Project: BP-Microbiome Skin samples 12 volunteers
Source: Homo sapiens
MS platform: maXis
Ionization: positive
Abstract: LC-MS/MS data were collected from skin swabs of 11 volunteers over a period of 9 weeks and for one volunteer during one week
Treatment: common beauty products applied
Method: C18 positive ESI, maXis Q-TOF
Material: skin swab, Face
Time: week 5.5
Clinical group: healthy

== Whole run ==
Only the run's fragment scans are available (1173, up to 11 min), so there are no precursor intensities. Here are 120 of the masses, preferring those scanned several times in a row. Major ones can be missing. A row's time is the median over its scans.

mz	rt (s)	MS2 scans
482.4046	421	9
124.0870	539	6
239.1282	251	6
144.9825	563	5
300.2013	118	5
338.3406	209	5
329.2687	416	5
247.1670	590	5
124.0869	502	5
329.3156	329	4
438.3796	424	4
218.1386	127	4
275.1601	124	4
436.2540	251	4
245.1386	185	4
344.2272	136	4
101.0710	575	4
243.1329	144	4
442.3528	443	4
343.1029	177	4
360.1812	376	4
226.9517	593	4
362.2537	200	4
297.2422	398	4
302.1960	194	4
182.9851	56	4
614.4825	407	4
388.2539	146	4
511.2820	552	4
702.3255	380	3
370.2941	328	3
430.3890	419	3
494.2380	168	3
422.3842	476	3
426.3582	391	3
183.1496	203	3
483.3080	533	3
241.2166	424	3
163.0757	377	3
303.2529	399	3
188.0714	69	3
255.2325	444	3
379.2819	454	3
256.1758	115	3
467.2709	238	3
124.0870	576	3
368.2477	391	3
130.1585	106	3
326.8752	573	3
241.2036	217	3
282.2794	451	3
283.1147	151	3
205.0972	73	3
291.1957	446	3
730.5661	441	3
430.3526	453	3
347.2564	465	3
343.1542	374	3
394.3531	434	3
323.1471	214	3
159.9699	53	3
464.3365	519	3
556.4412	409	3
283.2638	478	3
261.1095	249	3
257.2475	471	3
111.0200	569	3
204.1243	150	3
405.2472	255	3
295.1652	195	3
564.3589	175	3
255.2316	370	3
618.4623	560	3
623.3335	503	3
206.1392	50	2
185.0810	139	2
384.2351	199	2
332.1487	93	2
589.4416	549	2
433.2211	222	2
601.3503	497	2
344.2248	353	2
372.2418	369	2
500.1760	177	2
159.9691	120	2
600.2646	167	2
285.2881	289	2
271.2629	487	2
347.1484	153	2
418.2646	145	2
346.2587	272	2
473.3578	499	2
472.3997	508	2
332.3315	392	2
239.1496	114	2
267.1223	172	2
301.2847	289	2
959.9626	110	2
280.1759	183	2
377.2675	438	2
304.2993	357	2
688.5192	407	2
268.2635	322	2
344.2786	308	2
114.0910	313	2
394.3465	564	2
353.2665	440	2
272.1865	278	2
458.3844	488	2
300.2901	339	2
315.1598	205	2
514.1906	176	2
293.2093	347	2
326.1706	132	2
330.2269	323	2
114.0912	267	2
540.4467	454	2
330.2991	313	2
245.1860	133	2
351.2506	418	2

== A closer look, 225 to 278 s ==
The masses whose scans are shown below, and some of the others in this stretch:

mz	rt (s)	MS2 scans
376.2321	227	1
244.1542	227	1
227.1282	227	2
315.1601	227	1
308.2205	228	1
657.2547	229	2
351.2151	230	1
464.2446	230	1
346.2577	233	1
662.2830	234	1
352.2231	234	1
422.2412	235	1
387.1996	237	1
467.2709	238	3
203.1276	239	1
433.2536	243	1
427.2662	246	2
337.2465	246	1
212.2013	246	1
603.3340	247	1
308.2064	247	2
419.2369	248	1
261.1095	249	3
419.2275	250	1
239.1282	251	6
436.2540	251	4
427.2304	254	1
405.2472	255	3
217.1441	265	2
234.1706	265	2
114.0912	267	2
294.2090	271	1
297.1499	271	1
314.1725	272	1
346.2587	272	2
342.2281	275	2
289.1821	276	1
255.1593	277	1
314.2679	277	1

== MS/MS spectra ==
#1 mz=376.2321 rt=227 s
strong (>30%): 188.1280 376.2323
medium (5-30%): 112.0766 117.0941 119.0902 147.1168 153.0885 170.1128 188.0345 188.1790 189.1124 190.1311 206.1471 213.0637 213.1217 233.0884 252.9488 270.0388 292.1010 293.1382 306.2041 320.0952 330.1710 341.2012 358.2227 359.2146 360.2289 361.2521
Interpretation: Precursor loses H2O to 358.2227. Fragments with one fitting formula: 147.1168 C11H15+, 112.0766 C6H10NO+.

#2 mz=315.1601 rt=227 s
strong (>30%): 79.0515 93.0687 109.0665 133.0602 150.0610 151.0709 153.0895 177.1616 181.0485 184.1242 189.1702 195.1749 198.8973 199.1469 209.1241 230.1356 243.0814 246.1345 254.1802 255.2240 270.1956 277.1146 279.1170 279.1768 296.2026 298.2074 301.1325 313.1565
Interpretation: Ion formula probably C19H23O4+. Much of the strong signal is not assigned to this ion.

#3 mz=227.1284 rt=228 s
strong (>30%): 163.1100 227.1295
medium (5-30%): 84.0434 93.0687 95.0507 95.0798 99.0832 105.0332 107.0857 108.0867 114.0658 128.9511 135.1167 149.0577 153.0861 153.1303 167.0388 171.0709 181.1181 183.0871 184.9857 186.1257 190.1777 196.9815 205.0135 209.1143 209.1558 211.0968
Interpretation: Ion formula probably C12H19O4+. Much of the strong signal is not assigned to this ion.

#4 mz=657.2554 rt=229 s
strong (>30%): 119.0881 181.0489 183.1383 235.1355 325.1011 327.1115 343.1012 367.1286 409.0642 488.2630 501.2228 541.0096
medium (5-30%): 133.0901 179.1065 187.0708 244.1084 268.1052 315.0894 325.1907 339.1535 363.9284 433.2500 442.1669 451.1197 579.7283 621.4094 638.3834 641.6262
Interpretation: Ion formula probably C34H41O13+. This ion alone may not settle the call.

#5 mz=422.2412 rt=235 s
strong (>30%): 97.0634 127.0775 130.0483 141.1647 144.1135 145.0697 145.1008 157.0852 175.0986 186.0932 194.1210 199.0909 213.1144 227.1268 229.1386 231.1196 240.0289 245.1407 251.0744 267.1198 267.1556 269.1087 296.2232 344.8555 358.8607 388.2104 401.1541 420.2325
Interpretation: Fragments with one fitting formula: 141.1647 C10H21+.

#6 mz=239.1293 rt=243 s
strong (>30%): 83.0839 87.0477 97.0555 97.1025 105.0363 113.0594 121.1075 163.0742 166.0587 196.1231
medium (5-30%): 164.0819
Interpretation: Ion formula C13H19O4+; adduct and structure open. This scan alone may not settle the call.

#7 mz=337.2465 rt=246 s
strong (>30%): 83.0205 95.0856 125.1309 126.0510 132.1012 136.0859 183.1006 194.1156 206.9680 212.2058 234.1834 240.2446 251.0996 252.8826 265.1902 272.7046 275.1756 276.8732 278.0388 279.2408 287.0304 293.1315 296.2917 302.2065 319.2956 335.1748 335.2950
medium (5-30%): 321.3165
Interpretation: Fragments with one fitting formula: 125.1309 C9H17+, 95.0856 C7H11+.

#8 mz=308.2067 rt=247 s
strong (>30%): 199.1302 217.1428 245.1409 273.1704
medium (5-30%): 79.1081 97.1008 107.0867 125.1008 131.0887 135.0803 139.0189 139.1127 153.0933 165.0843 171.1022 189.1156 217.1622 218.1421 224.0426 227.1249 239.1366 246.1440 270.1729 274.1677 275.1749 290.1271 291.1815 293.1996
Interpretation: A weak lead: MG 11:1;O2, C14H26O6, [M+NH4]+.

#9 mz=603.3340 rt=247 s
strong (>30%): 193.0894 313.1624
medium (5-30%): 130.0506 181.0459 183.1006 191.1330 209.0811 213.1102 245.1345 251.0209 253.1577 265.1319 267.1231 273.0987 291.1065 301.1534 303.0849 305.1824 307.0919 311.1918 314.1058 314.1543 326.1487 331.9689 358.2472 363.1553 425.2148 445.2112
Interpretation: Appears at about the same time as scan 8, and together they fit one molecule, C14H26O6, as [M+NH4]+ there and [2M+Na]+ here. That would make the ion C28H52NaO12+.
Annotated peaks:
181.0459 = C7H10NaO4+
209.0811 = C11H13O4+
245.1345 = C10H22NaO5+
267.1231 = C14H19O5+
273.0987 = C12H17O7+
425.2148 = C20H34NaO8+

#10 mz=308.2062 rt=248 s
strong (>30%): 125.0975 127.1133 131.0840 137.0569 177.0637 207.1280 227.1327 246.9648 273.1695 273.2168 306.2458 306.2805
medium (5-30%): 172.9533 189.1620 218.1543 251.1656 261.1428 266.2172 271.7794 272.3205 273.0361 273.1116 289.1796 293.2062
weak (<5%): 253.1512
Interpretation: Ion formula probably C14H30NO6+. This scan alone may not settle the call. Much of the strong signal is not assigned to this ion.

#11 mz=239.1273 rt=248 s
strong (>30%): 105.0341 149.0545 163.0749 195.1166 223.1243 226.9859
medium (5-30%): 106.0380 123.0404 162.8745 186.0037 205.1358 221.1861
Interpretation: Ion formula C13H19O4+; adduct and structure open. This scan alone may not settle the call. Much of the strong signal is not assigned to this ion.

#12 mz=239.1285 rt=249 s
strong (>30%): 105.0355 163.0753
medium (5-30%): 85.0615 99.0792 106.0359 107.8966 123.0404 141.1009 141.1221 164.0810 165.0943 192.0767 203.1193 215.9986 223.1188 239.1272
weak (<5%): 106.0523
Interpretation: Ion formula C13H19O4+; adduct and structure open. This scan alone may not settle the call. Much of the strong signal is not assigned to this ion.

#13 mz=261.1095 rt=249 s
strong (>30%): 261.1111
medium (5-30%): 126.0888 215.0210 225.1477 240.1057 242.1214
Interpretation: Ion formula probably C13H18NaO4+. This scan alone may not settle the call.

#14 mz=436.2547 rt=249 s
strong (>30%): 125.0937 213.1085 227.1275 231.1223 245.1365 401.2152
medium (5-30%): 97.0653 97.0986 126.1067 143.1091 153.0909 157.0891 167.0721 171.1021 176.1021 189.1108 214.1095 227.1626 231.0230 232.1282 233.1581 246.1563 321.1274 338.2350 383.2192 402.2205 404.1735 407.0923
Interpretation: Ion formula C20H38NO9+; adduct and structure open. This scan alone may not settle the call.

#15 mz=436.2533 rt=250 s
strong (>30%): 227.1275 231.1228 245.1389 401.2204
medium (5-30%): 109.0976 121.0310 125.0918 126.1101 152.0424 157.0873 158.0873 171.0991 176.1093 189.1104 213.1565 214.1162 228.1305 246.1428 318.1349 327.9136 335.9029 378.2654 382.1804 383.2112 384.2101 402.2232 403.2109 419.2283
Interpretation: Ion formula C20H38NO9+; adduct and structure open. This scan alone may not settle the call.

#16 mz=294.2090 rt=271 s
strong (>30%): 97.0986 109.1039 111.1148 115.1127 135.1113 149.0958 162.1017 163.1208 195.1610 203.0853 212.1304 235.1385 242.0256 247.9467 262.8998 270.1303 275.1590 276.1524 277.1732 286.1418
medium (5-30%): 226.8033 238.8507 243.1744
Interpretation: Fragments with one fitting formula: 115.1127 C7H15O+.

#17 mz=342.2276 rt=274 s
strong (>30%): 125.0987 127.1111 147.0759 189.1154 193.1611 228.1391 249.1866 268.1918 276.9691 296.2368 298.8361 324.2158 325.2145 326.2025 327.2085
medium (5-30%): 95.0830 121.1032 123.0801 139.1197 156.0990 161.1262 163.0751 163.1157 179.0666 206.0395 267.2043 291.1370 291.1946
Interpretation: Ion formula probably C18H32NO5+. Much of the strong signal is not assigned to this ion.

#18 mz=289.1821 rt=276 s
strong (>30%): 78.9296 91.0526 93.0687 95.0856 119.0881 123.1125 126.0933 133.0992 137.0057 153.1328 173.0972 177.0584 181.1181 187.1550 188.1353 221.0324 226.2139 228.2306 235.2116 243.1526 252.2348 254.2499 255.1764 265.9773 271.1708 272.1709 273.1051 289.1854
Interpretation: Precursor loses H2O to 271.1708. Fragments with one fitting formula: 95.0856 C7H11+.

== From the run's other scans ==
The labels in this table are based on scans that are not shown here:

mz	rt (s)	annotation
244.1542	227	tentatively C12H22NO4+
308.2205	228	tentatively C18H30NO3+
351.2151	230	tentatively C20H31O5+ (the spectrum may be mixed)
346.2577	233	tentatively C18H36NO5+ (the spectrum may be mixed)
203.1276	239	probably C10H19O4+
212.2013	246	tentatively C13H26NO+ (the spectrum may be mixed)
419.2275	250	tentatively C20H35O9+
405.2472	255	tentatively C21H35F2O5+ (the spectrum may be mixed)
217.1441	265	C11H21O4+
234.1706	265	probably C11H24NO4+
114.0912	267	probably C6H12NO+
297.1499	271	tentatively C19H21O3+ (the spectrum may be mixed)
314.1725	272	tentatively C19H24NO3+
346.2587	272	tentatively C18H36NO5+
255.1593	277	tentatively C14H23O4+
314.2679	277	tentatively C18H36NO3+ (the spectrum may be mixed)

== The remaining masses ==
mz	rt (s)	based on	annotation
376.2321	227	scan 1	unknown
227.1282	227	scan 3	tentatively C12H19O4+ (the spectrum may be mixed)
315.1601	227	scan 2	tentatively C19H23O4+ (the spectrum may be mixed)
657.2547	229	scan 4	tentatively C34H41O13+
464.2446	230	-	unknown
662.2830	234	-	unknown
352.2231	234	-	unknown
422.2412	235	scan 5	unknown
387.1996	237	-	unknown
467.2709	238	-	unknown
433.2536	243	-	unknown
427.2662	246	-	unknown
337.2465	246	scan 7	unknown
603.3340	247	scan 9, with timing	probably [2M+Na]+ of the molecule that gives 308.2064 (tentatively MG 11:1;O2)
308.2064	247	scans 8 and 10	tentatively MG 11:1;O2, C14H26O6 [M+NH4]+
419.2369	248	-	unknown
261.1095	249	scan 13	tentatively C13H18NaO4+
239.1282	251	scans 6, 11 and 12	probably C13H19O4+
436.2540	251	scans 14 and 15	probably C20H38NO9+
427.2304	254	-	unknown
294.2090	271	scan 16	unknown
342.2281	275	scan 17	tentatively C18H32NO5+ (the spectrum may be mixed)
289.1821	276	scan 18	unknown

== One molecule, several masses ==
- At 247 s, 2 masses probably come from one molecule, tentatively MG 11:1;O2 (C14H26O6): 308.2064 [M+NH4]+ and 603.3340 [2M+Na]+.